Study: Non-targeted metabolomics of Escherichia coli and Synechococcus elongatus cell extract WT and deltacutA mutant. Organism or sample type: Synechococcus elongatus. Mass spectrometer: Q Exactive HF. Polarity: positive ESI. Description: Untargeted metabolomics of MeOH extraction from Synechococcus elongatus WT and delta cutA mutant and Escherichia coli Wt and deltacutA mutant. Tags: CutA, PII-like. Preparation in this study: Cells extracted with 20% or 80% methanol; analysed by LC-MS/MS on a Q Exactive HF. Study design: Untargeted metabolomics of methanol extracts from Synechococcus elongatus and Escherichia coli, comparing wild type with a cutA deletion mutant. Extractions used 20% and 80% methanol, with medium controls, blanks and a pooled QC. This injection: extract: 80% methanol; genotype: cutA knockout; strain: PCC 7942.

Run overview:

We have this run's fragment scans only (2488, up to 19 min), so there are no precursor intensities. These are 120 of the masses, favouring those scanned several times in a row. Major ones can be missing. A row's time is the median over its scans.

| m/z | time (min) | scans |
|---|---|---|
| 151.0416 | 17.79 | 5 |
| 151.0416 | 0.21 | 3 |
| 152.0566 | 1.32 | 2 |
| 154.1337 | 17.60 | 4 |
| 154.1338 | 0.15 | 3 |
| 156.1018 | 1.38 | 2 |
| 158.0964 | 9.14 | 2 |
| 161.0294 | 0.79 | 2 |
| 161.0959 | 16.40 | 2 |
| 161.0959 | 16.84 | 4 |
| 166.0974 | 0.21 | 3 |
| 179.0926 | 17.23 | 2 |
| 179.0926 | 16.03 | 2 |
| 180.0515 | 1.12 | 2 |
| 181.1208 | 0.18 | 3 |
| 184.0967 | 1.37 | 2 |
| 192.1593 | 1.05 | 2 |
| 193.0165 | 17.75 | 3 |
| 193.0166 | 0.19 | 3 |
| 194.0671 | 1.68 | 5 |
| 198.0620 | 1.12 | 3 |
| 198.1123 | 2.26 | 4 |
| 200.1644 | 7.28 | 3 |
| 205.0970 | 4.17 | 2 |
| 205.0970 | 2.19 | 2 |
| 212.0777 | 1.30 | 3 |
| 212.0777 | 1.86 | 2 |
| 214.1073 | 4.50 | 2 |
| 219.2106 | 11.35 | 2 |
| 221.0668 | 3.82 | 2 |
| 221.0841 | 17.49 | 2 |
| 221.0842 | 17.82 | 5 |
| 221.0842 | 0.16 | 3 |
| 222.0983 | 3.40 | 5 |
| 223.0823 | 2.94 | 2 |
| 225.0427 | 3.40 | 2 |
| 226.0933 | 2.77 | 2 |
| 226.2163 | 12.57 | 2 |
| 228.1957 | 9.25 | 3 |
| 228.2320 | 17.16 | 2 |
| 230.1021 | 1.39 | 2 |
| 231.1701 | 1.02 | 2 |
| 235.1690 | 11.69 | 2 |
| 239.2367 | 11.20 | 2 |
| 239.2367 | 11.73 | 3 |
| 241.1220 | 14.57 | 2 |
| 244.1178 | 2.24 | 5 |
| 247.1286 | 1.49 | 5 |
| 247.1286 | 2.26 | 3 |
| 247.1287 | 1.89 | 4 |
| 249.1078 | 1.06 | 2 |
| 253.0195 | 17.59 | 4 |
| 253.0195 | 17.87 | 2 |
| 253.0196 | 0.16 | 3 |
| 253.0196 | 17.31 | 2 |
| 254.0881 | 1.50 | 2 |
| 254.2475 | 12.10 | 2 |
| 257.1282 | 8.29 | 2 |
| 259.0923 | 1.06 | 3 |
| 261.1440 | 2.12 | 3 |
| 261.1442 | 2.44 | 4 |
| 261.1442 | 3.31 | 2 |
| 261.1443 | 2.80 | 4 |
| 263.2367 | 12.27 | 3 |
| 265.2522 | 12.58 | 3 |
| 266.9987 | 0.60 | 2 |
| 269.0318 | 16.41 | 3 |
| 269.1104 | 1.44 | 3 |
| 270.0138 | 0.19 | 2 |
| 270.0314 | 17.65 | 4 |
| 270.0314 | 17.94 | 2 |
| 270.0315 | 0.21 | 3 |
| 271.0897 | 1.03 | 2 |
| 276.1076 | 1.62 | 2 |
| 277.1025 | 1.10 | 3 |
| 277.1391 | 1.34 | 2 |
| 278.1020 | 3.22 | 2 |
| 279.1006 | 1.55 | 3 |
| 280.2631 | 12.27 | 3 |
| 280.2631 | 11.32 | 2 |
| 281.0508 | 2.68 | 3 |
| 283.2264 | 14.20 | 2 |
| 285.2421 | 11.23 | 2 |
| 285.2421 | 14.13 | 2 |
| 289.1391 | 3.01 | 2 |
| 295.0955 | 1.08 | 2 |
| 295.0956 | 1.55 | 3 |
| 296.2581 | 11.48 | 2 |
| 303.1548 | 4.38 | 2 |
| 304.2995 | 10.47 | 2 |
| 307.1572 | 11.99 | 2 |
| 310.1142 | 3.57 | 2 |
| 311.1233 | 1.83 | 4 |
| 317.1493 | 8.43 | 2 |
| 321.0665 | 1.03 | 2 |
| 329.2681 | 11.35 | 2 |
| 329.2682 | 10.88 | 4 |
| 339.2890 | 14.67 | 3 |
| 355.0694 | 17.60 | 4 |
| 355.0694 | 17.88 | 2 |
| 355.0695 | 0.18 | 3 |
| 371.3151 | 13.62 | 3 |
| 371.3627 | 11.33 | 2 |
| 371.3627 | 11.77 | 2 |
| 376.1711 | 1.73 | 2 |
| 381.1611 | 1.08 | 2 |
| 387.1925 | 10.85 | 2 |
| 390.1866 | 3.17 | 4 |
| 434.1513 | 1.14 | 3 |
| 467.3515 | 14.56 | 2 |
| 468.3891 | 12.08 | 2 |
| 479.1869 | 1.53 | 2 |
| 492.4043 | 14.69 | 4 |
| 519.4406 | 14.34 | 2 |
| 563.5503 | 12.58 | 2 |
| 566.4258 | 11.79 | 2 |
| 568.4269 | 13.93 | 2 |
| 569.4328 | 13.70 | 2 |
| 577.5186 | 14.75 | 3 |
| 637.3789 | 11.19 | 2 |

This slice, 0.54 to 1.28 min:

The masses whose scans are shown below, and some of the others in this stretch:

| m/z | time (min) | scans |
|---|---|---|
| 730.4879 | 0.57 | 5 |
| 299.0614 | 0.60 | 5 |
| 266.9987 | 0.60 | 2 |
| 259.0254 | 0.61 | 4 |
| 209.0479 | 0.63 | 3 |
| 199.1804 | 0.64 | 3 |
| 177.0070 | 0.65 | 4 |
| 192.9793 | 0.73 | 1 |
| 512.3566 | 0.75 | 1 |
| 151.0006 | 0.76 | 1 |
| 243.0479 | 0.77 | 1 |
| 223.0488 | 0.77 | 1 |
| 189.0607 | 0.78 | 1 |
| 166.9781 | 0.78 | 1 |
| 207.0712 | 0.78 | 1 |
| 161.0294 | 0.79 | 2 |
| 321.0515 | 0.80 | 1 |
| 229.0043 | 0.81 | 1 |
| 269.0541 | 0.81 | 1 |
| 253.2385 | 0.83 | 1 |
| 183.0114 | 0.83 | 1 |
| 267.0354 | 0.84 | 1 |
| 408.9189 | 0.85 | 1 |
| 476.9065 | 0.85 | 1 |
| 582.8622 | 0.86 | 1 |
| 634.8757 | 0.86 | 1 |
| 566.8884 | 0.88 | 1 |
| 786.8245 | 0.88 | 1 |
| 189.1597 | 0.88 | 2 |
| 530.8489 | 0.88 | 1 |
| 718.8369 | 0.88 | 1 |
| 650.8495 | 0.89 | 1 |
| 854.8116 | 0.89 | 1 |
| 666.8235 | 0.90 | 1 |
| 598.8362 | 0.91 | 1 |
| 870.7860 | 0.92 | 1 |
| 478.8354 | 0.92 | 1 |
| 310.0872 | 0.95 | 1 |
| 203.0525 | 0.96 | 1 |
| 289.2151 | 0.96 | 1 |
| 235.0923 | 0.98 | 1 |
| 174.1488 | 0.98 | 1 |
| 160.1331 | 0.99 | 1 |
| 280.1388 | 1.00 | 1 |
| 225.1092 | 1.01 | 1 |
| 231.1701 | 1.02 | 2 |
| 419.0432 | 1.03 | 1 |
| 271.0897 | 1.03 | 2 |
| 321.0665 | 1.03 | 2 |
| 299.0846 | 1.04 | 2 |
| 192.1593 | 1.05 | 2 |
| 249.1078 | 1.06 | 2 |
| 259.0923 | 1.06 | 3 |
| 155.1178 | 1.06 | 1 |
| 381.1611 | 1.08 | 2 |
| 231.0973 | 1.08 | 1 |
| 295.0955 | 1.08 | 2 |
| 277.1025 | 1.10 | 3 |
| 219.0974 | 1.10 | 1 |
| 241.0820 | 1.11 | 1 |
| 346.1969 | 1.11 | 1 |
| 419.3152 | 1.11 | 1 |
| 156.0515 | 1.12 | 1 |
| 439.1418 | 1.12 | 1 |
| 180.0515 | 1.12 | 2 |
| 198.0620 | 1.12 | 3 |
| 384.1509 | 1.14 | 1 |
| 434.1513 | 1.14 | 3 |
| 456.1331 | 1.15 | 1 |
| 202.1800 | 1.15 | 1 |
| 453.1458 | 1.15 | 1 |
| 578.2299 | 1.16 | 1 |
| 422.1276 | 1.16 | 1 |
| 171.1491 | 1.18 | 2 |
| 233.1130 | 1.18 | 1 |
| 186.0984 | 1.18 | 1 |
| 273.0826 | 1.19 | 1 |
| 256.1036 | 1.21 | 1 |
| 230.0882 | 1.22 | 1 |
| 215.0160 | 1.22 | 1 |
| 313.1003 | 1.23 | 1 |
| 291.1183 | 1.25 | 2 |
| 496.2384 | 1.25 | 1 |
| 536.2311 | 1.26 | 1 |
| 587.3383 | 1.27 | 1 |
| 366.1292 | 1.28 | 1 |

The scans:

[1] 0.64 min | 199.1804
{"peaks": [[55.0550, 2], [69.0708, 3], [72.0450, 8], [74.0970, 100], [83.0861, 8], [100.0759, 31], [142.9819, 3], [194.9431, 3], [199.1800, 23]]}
Ion C11H23N2O+, likely [M+H]+ of C11H22N2O; structure open. Confidence 0.96. Class: Organic carbonic acids and derivatives.
Peak assignments: 199.1800: precursor | 100.0759: C5H10NO+ | 83.0861: C6H11+ | 74.0970: C4H12N+ | 72.0450: C3H6NO+
Ranked candidates for C11H22N2O [M+H]+: 3-cyclohexyl-1,1-diethylurea, CCN(CC)C(=O)NC1CCCCC1 (20%) | none of these (80%)

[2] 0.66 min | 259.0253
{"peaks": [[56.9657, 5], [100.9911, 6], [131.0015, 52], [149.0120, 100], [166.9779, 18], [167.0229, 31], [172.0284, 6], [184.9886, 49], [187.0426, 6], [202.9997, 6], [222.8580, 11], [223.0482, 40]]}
Likely metal adduct ion. Confidence 0.63.

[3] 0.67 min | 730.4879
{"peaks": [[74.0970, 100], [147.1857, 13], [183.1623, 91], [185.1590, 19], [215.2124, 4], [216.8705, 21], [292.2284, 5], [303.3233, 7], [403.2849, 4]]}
By mass alone: 74.0970 C4H12N+. Tentative formulas, best first: C42H68NO9+ 0.39.

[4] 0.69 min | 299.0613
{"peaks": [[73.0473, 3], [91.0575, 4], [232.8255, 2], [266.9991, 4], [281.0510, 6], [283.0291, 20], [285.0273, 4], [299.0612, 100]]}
Likely metal adduct ion. Confidence 0.52.

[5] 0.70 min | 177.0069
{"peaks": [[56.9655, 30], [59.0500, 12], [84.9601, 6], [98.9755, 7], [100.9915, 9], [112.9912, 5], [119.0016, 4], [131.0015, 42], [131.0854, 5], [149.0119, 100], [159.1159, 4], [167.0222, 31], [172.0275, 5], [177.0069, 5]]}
Likely calcium adduct ion: CaC4H9O5+. Confidence 0.97.

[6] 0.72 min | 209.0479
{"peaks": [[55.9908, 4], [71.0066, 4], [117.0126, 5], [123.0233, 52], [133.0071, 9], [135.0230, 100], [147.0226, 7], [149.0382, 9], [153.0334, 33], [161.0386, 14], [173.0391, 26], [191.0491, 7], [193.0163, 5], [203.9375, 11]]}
Likely calcium adduct ion: CaC9H13O3+. Confidence 0.57.

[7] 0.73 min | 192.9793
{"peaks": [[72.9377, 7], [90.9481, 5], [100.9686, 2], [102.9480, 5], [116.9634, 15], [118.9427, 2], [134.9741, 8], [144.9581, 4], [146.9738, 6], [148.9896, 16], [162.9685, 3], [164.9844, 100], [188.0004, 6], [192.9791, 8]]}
Likely inorganic or metal-containing ion. Confidence 0.80.

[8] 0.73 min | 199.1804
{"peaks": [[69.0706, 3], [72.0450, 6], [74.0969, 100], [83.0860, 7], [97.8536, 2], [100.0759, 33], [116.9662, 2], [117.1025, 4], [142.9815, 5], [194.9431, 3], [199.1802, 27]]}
Ion C11H23N2O+, likely [M+H]+ of C11H22N2O; structure open. Confidence 0.95.
Peak assignments: 199.1802: precursor | 117.1025: C5H13N2O+ | 100.0759: C5H10NO+ | 83.0860: C6H11+ | 74.0969: C4H12N+ | 72.0450: C3H6NO+
Ranked candidates for C11H22N2O [M+H]+: 3-cyclohexyl-1,1-diethylurea, CCN(CC)C(=O)NC1CCCCC1 (20%) | none of these (80%)

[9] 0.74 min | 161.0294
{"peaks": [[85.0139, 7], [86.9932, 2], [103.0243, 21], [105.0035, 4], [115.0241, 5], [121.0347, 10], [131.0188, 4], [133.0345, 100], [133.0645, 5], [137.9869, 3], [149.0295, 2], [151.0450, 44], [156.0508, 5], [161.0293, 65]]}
Likely magnesium adduct ion: MgC4H9O5+. Confidence 0.94.

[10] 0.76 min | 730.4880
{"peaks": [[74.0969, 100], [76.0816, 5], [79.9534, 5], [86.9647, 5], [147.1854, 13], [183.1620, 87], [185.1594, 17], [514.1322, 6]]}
By mass alone: 74.0969 C4H12N+. Tentative formulas, best first: C42H68NO9+ 0.41.

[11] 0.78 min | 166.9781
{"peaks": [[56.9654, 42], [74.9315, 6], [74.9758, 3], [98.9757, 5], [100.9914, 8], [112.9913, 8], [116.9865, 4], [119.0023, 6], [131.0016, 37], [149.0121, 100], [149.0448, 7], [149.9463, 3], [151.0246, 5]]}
Mass differences fit HCl to 131.0016.

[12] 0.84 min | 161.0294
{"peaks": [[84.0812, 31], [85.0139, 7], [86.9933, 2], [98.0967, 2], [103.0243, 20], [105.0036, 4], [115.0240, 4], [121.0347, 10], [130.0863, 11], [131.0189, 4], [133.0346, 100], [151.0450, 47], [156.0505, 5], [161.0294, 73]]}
Likely magnesium adduct ion: MgC4H9O5+. Confidence 0.94.

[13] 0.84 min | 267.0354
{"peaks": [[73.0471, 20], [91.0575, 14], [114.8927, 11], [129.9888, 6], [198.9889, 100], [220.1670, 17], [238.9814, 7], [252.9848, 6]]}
Tentative formulas, best first: C9H15O5S2+ 0.30.

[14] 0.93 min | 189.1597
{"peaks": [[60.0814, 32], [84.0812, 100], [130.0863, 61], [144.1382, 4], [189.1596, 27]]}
Ion formula C9H21N2O2+; adduct and structure open. Confidence 1.00. Class: Carboxylic acids and derivatives.
Peak assignments: 189.1596: precursor | 130.0863: C6H12NO2+ | 84.0812: C5H10N+ | 60.0814: C3H10N+

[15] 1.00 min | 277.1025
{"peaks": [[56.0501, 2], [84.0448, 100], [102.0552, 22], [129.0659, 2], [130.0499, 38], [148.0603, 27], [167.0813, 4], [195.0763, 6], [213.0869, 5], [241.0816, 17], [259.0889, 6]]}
Tentatively Glu-glu, NC(CCC(=O)O)C(=O)NC(CCC(=O)O)C(=O)O or a related isomer (C10H16N2O7, [M+H]+). Confidence 0.70. Class: Carboxylic acids and derivatives.
Peak assignments: 241.0816: C10H13N2O5+ | 213.0869: C9H13N2O4+ | 195.0763: C9H11N2O3+ | 167.0813: C8H11N2O2+ | 148.0603: C5H10NO4+ | 130.0499: C5H8NO3+ | 102.0552: C4H8NO2+ | 84.0448: C4H6NO+

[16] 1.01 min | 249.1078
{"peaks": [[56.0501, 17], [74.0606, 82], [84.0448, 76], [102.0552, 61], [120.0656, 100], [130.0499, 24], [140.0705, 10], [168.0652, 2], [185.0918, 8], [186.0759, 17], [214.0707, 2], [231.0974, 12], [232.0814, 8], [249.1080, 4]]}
[M+H]+ of C9H16N2O6, probably gamma-glutamylthreonine, CC(O)C(NC(=O)CCC(N)C(=O)O)C(=O)O. Confidence 0.77. Class: Carboxylic acids and derivatives.
Peak assignments: 249.1080: precursor | 232.0814: C9H14NO6+ | 231.0974: C9H15N2O5+ | 186.0759: C8H12NO4+ | 185.0918: C8H13N2O3+ | 140.0705: C7H10NO2+ | 130.0499: C5H8NO3+ from *C(=O)CCC(N)C(=O)O | 120.0656: C4H10NO3+ from *NC(C(=O)O)C(C)O | 102.0552: C4H8NO2+ from *CCC(N)C(=O)O | 84.0448: C4H6NO+ | 74.0606: C3H8NO+ | 56.0501: C3H6N+
Ranked candidates for C9H16N2O6 [M+H]+: gamma-glutamylthreonine, CC(O)C(NC(=O)CCC(N)C(=O)O)C(=O)O (77%) | none of these (23%)

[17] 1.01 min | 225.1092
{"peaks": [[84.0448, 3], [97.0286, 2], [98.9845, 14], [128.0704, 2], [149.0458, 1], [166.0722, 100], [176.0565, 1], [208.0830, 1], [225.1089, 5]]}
Ion formula probably C8H13N6O2+. Confidence 0.70.
Peak assignments: 225.1089: precursor | 166.0722: C6H8N5O+

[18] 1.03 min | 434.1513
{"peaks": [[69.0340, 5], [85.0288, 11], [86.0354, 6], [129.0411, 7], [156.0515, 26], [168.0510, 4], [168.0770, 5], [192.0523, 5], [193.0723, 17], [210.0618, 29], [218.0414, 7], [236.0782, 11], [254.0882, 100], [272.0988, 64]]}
Ion C15H24N5O10+, likely [M+H]+ of C15H23N5O10; structure open. Confidence 0.77.
Peak assignments: 254.0882: C9H12N5O4+ | 236.0782: C9H10N5O3+ | 218.0414: C6H8N3O6+ | 193.0723: C8H9N4O2+ | 192.0523: C7H6N5O2+ | 168.0770: C7H10N3O2+ | 85.0288: C4H5O2+ | 69.0340: C4H5O+

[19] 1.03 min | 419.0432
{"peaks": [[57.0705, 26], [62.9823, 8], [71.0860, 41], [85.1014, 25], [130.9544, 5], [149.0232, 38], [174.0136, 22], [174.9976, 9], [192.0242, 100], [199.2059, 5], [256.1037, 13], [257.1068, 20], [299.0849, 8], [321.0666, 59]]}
Mass differences fit H3PO4 to 321.0666. By mass alone: 149.0232 C8H5O3+, 85.1014 C6H13+, 71.0860 C5H11+. Possible markers: 149.0232 (phthalate).

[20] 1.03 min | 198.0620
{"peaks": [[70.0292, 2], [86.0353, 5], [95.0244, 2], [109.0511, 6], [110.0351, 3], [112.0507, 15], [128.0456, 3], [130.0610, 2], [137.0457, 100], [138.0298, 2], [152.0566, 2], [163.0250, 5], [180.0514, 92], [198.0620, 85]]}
Ion C6H8N5O3+, likely [M+H]+ of C6H7N5O3; structure open. Confidence 0.97.
Peak assignments: 198.0620: precursor | 180.0514: C6H6N5O2+ | 137.0457: C5H5N4O+ | 112.0507: C4H6N3O+ | 109.0511: C4H5N4+
Ranked candidates for C6H7N5O3 [M+H]+: CN1C(=O)NC2=NNC=NC2(O)C1=O (33%) | 2-amino-4-hydroxy-9-methyl-1H-purine-6,8-dione, CN1C(=O)N=C2C(=O)NC(N)=NC21O (4%) | none of these (63%)

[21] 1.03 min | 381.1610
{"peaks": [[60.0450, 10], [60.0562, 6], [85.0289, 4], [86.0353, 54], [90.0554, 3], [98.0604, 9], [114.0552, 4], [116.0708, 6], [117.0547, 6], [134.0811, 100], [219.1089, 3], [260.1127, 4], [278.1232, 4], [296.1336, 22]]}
Ion formula probably C13H25N4O9+. Confidence 0.70.
Peak assignments: 260.1127: C11H18NO6+ | 134.0811: C5H12NO3+ | 117.0547: C5H9O3+ | 116.0708: C5H10NO2+ | 98.0604: C5H8NO+ | 85.0289: C4H5O2+ | 60.0450: C2H6NO+

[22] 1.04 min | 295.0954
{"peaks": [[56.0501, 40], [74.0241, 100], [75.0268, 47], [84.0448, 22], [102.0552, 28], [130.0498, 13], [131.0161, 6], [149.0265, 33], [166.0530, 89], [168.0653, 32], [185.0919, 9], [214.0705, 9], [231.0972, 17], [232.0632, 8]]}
[M+H]+ of C10H18N2O6S; best candidate, uncertain: gamma-Glutamyl-methionine sulfoxide, C[S+]([O-])CCC(NC(=O)CCC(N)C(=O)O)C(=O)O. Confidence 0.55.
Peak assignments: 231.0972: C9H15N2O5+ | 214.0705: C9H12NO5+ | 185.0919: C8H13N2O3+ | 168.0653: C8H10NO3+ | 166.0530: C5H12NO3S+ | 149.0265: C5H9O3S+ | 131.0161: C5H7O2S+ | 130.0498: C5H8NO3+ | 102.0552: C4H8NO2+ | 84.0448: C4H6NO+ | 74.0241: C2H4NO2+ | 56.0501: C3H6N+
Ranked candidates for C10H18N2O6S [M+H]+: gamma-Glutamyl-methionine sulfoxide, C[S+]([O-])CCC(NC(=O)CCC(N)C(=O)O)C(=O)O (55%) | C[S+]([O-])CCC(NC(=O)C(N)CCC(=O)O)C(=O)O (4%) | none of these (41%)

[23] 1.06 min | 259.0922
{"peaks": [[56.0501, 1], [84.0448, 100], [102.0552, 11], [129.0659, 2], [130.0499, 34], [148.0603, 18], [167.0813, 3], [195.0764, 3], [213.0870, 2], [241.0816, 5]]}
Appears at about the same time as scan 15, and together they fit one molecule, C10H16N2O7, as [M+H]+ there and [M+H-H2O]+ here. Tentatively Glu-glu, NC(CCC(=O)O)C(=O)NC(CCC(=O)O)C(=O)O or a related isomer (C10H16N2O7, [M+H-H2O]+). Confidence 0.54. Class: Carboxylic acids and derivatives.
Peak assignments: 241.0816: C10H13N2O5+ | 148.0603: C5H10NO4+ | 130.0499: C5H8NO3+ | 102.0552: C4H8NO2+ | 84.0448: C4H6NO+

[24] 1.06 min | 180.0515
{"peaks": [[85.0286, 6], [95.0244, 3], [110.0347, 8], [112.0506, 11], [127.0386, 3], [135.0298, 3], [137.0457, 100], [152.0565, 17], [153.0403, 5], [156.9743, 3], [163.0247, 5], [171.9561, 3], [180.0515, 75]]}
Comes out with scan 20, and the two masses fit one molecule, C6H7N5O3, as [M+H]+ there and [M+H-H2O]+ here. That would make the ion C6H6N5O2+.
Peak assignments: 180.0515: precursor | 153.0403: C5H5N4O2+ | 152.0565: C5H6N5O+ | 137.0457: C5H5N4O+ | 112.0506: C4H6N3O+ | 110.0347: C4H4N3O+
Ranked candidates for C6H5N5O2 [M+H]+: 2-amino-4a-hydroxypteridin-4-one, NC1=NC(=O)C2(O)N=CC=NC2=N1 (17%) | Isoxanthopterin, N=c1nc(O)c2ncc(O)nc2[nH]1 (14%) | Xanthopterin, Nc1nc(O)c2[nH]c(=O)cnc2n1 (10%) | none of these (59%)

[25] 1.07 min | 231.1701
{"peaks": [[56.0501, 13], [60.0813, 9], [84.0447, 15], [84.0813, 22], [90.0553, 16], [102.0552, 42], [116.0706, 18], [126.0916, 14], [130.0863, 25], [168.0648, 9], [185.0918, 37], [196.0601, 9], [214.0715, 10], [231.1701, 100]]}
Ion formula C11H23N2O3+; adduct and structure open. Confidence 0.99.
Peak assignments: 231.1701: precursor | 130.0863: C6H12NO2+ | 126.0916: C7H12NO+ | 116.0706: C5H10NO2+ | 102.0552: C4H8NO2+ | 90.0553: C3H8NO2+ | 84.0813: C5H10N+ | 84.0447: C4H6NO+ | 60.0813: C3H10N+ | 56.0501: C3H6N+
Ranked candidates for C11H23N2O3 [M]+: (5-acetamido-5-carboxypentyl)-trimethylazanium, CC(=O)NC(CCCC[N+](C)(C)C)C(=O)O (51%) | none of these (49%)

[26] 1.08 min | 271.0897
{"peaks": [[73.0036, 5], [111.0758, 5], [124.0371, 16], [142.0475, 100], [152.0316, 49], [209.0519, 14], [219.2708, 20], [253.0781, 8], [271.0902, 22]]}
Appears at about the same time as scan 16, and the two masses fit one molecule, C9H16N2O6, as [M+H]+ there and [M+Na]+ here. So this ion is probably C9H16N2NaO6+.
Peak assignments: 271.0902: precursor | 152.0316: C5H7NNaO3+ | 142.0475: C4H9NNaO3+ | 124.0371: C4H7NNaO2+
Ranked candidates for C9H16N2O6 [M+Na]+: gamma-glutamylthreonine, CC(O)C(NC(=O)CCC(N)C(=O)O)C(=O)O (18%) | Glu-Thr, CC(O)C(NC(=O)C(N)CCC(=O)O)C(=O)O (4%) | none of these (78%)

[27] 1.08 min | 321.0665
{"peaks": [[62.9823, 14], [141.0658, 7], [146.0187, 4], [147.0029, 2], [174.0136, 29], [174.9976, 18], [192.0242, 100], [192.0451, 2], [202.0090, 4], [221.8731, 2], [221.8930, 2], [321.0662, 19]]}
Elutes with scan 15, and together they fit one molecule, C10H16N2O7, as [M+H]+ there and [M+2Na-H]+ here. Going by this scan only: Mass differences fit C5H7NO3 to 192.0242. By mass alone: 141.0658 C6H9N2O2+.

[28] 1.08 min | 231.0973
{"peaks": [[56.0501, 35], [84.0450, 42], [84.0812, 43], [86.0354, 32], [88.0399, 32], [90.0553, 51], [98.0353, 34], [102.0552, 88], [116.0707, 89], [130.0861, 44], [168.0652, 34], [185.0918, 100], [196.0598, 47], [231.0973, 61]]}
Tentatively Aspartyl-proline, NC(CC(=O)O)C(=O)N1CCCC1C(=O)O or a related isomer (C9H14N2O5, [M+H]+). Confidence 0.66.
Peak assignments: 231.0973: precursor | 185.0918: C8H13N2O3+ | 168.0652: C8H10NO3+ | 130.0861: C6H12NO2+ | 116.0707: C5H10NO2+ | 102.0552: C4H8NO2+ | 90.0553: C3H8NO2+ | 88.0399: C3H6NO2+ | 84.0812: C5H10N+ | 84.0450: C4H6NO+ | 56.0501: C3H6N+

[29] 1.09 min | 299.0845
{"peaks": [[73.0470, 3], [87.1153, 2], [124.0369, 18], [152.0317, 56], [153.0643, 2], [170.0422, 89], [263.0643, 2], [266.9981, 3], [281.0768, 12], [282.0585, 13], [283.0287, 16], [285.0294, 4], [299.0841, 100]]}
Elutes with scan 15, and the two masses fit one molecule, C10H16N2O7, as [M+H]+ there and [M+Na]+ here. Going by this scan only: [M+Na]+ of C10H16N2O7; best candidate, uncertain: .gamma.-Glutamyl-L-glutamic Acid, NC(CCC(=O)NC(CCC(=O)O)C(=O)O)C(=O)O. Confidence 0.68.
Peak assignments: 299.0841: precursor | 282.0585: C10H13NNaO7+ | 170.0422: C5H9NNaO4+ | 152.0317: C5H7NNaO3+ | 124.0369: C4H7NNaO2+
Ranked candidates for C10H16N2O7 [M+Na]+: .gamma.-Glutamyl-L-glutamic Acid, NC(CCC(=O)NC(CCC(=O)O)C(=O)O)C(=O)O (68%) | Glu-glu, NC(CCC(=O)O)C(=O)NC(CCC(=O)O)C(=O)O (23%) | none of these (9%)

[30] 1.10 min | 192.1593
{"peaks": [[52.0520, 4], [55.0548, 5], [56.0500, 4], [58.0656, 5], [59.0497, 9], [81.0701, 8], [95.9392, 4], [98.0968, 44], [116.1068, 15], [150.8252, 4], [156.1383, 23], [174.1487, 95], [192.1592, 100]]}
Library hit: Triisopropanolamine; C9H21NO3; [M+H]+; CC(O)CN(CC(C)O)CC(C)O.
Peak assignments: 192.1592: precursor | 174.1487: C9H20NO2+ | 156.1383: C9H18NO+ | 116.1068: C6H14NO+ | 98.0968: C6H12N+ | 81.0701: C6H9+ | 59.0497: C3H7O+

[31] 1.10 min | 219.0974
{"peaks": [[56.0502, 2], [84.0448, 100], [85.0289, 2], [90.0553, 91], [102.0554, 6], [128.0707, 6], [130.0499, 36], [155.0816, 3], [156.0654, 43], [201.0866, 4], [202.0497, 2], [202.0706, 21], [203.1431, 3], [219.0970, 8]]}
Tentatively gamma-glutamyl-beta-alanine, NC(CCC(=O)NCCC(=O)O)C(=O)O or a related isomer (C8H14N2O5, [M+H]+). Confidence 0.52. Class: Carboxylic acids and derivatives.
Peak assignments: 219.0970: precursor | 202.0706: C8H12NO5+ | 201.0866: C8H13N2O4+ | 156.0654: C7H10NO3+ | 130.0499: C5H8NO3+ | 128.0707: C6H10NO2+ | 102.0554: C4H8NO2+ | 90.0553: C3H8NO2+ | 84.0448: C4H6NO+
Ranked candidates for C8H14N2O5 [M+H]+: gamma-glutamyl-beta-alanine, NC(CCC(=O)NCCC(=O)O)C(=O)O (45%) | CC(NC(=O)CCC(N)C(=O)O)C(=O)O (4%) | none of these (51%)

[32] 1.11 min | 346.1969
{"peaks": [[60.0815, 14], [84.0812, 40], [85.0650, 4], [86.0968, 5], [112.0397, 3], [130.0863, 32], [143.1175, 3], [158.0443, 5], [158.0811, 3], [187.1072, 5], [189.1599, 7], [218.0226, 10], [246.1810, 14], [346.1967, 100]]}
Ion formula probably C15H28N3O6+. Confidence 0.82.
Peak assignments: 346.1967: precursor | 246.1810: C11H24N3O3+ | 189.1599: C9H21N2O2+ | 187.1072: C8H15N2O3+ | 158.0811: C7H12NO3+ | 158.0443: C6H8NO4+ | 143.1175: C7H15N2O+ | 130.0863: C6H12NO2+ | 112.0397: C5H6NO2+ | 86.0968: C5H12N+ | 85.0650: C5H9O+ | 84.0812: C5H10N+ | 60.0815: C3H10N+

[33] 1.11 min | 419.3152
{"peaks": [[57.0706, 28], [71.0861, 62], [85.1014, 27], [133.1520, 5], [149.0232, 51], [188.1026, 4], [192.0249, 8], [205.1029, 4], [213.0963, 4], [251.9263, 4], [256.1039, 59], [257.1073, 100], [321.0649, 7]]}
Ion C26H43O4+, likely [M+H]+ of C26H42O4; structure open. Confidence 0.70.
Peak assignments: 149.0232: C8H5O3+ | 85.1014: C6H13+ | 71.0861: C5H11+ | 57.0706: C4H9+

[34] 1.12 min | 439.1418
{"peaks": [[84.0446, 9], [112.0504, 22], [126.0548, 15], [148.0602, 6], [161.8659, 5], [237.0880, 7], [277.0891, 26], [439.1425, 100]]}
Mass differences fit C6H10O5 to 277.0891. By mass alone: 126.0548 C6H8NO2+, 112.0504 C4H6N3O+, 84.0446 C4H6NO+. Possible markers: 84.0446 (glutamate or glutamine fragment).

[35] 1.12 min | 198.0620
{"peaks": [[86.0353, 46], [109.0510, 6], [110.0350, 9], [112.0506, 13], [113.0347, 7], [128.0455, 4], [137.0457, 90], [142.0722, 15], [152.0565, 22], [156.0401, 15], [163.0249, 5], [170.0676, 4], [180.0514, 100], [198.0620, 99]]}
Ion C6H8N5O3+, likely [M+H]+ of C6H7N5O3; structure open. Confidence 0.96.
Peak assignments: 198.0620: precursor | 180.0514: C6H6N5O2+ | 170.0676: C5H8N5O2+ | 156.0401: C5H6N3O3+ | 152.0565: C5H6N5O+ | 137.0457: C5H5N4O+ | 128.0455: C4H6N3O2+ | 113.0347: C4H5N2O2+ | 112.0506: C4H6N3O+ | 110.0350: C4H4N3O+ | 109.0510: C4H5N4+
Ranked candidates for C6H7N5O3 [M+H]+: CN1C(=O)NC2=NNC=NC2(O)C1=O (33%) | 2-amino-4-hydroxy-9-methyl-1H-purine-6,8-dione, CN1C(=O)N=C2C(=O)NC(N)=NC21O (4%) | none of these (63%)

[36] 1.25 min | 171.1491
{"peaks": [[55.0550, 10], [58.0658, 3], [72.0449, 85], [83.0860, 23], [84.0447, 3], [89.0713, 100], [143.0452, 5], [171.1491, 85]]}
Ion C9H19N2O+, likely [M+H]+ of C9H18N2O; structure open. Confidence 0.90.
Peak assignments: 171.1491: precursor | 89.0713: C3H9N2O+ | 83.0860: C6H11+ | 72.0449: C3H6NO+ | 55.0550: C4H7+
Ranked candidates for C9H18N2O [M+H]+: 3-Cyclohexyl-1,1-dimethylurea, CN(C)C(=O)NC1CCCCC1 (28%) | none of these (72%)

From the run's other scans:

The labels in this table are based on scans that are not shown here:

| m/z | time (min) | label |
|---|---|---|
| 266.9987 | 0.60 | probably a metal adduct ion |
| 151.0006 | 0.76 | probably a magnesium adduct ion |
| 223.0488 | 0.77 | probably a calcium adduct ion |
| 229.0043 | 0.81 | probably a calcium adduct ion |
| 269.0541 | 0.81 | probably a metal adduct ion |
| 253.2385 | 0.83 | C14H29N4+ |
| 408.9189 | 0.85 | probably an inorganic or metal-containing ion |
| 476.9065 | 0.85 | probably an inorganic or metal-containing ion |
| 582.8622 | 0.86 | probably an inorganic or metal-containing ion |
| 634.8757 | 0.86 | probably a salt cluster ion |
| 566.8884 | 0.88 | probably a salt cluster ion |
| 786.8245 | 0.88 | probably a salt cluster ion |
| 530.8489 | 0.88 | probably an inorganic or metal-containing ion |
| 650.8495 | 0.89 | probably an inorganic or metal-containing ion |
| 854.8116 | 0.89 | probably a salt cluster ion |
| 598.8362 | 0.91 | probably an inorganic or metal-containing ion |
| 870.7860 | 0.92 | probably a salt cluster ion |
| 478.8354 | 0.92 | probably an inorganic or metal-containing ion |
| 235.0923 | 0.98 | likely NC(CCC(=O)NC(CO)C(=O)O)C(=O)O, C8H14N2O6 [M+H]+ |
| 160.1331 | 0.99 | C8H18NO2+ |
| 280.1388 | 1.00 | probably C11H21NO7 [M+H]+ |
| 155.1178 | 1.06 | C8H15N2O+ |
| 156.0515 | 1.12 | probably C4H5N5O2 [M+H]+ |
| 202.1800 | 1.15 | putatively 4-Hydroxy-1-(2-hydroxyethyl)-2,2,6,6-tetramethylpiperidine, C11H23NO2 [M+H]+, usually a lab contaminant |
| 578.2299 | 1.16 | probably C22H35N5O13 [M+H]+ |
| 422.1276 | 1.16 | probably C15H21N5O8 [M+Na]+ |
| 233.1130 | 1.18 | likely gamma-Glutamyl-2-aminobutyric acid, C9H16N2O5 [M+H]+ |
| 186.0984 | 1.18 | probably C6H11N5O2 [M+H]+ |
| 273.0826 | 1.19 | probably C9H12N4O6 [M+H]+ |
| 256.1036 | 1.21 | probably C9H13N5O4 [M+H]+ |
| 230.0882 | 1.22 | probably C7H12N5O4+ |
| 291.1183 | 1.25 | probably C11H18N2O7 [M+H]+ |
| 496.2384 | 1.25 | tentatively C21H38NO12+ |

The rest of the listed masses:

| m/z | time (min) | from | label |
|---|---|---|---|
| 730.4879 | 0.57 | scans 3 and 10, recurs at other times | unknown (perhaps background, or a peak's tail) |
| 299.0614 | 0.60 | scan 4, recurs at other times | probably a metal adduct ion (perhaps background, or a peak's tail) |
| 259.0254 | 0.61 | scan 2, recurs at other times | probably a metal adduct ion (perhaps background, or a peak's tail) |
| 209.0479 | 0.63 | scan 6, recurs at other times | probably a calcium adduct ion (perhaps background, or a peak's tail) |
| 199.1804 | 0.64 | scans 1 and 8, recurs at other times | probably C11H22N2O [M+H]+ (perhaps background, or a peak's tail) |
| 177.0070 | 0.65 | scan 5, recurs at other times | probably a calcium adduct ion (perhaps background, or a peak's tail) |
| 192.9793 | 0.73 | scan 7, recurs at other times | probably an inorganic or metal-containing ion (perhaps background, or a peak's tail) |
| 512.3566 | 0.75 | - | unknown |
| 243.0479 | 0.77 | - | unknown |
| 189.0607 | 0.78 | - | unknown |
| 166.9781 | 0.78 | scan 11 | unknown |
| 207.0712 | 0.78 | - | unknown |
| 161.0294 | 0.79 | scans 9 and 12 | probably a magnesium adduct ion |
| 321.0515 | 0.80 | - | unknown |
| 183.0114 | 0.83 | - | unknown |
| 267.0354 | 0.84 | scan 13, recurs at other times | unknown (perhaps background, or a peak's tail) |
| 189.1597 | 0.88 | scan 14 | C9H21N2O2+ |
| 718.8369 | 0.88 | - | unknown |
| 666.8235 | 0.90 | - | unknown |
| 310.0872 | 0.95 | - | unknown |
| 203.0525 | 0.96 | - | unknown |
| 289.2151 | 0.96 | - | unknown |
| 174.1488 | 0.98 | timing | probably [M+H-H2O]+ of the molecule that gives 192.1593 (putatively Triisopropanolamine), usually a lab contaminant |
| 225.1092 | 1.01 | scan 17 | tentatively C8H13N6O2+ |
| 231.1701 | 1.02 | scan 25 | C11H23N2O3+ |
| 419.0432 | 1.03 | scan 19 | unknown |
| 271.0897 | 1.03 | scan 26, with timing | probably [M+Na]+ of the molecule that gives 249.1078 (likely gamma-glutamylthreonine) |
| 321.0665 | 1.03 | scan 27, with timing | probably [M+2Na-H]+ of the molecule that gives 277.1025 (tentatively Glu-glu or an isomer) |
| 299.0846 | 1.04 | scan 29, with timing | tentatively .gamma.-Glutamyl-L-glutamic Acid, C10H16N2O7 [M+Na]+, though it may just be [M+Na]+ of the molecule that gives 277.1025 (tentatively Glu-glu or an isomer) |
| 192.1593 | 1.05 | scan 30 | putatively Triisopropanolamine, C9H21NO3 [M+H]+, usually a lab contaminant |
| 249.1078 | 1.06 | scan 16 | likely gamma-glutamylthreonine, C9H16N2O6 [M+H]+ |
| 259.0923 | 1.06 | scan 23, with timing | probably [M+H-H2O]+ of the molecule that gives 277.1025 (tentatively Glu-glu or an isomer) |
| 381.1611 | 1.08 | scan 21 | tentatively C13H25N4O9+ |
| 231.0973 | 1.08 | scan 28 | tentatively Aspartyl-proline or an isomer, C9H14N2O5 [M+H]+ |
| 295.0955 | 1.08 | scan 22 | tentatively gamma-Glutamyl-methionine sulfoxide, C10H18N2O6S [M+H]+ |
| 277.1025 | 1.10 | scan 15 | tentatively Glu-glu or an isomer, C10H16N2O7 [M+H]+ |
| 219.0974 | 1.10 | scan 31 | tentatively gamma-glutamyl-beta-alanine or an isomer, C8H14N2O5 [M+H]+ |
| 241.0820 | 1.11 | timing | probably [M+H-2H2O]+ of the molecule that gives 277.1025 (tentatively Glu-glu or an isomer) |
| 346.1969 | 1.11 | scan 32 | tentatively C15H28N3O6+ |
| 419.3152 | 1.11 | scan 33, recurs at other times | probably C26H42O4 [M+H]+ (perhaps background, or a peak's tail) |
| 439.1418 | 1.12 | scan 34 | unknown |
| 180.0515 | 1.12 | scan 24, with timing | probably [M+H-H2O]+ of the molecule that gives 198.0620 (C6H7N5O3) |
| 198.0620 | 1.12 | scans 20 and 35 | probably C6H7N5O3 [M+H]+ |
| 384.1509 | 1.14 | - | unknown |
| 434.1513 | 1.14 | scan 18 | probably C15H23N5O10 [M+H]+ |
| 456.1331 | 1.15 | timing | probably [M+Na]+ of the molecule that gives 434.1513 (C15H23N5O10) |
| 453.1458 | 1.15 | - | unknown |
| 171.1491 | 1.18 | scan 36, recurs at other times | probably C9H18N2O [M+H]+ (perhaps background, or a peak's tail) |
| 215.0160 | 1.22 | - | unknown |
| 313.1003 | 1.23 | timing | probably [M+Na]+ of the molecule that gives 291.1183 (C11H18N2O7) |
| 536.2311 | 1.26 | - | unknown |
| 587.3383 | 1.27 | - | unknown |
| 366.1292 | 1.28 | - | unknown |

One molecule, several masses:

- At 1.05 min, 2 masses probably come from one molecule, putatively Triisopropanolamine (C9H21NO3), usually a lab contaminant: 192.1593 [M+H]+ and 174.1488 [M+H-H2O]+.
- At 1.06 min, 2 masses probably come from one molecule, likely gamma-glutamylthreonine (C9H16N2O6): 249.1078 [M+H]+ and 271.0897 [M+Na]+.
- At 1.10 min, 4 masses probably come from one molecule, tentatively Glu-glu or an isomer (C10H16N2O7): 277.1025 [M+H]+, 259.0923 [M+H-H2O]+, 241.0820 [M+H-2H2O]+ and 321.0665 [M+2Na-H]+.
- At 1.12 min, 2 masses probably come from one molecule, C6H7N5O3: 198.0620 [M+H]+ and 180.0515 [M+H-H2O]+.
- At 1.14 min, 2 masses probably come from one molecule, C15H23N5O10: 434.1513 [M+H]+ and 456.1331 [M+Na]+.
- At 1.25 min, 2 masses probably come from one molecule, C11H18N2O7: 291.1183 [M+H]+ and 313.1003 [M+Na]+.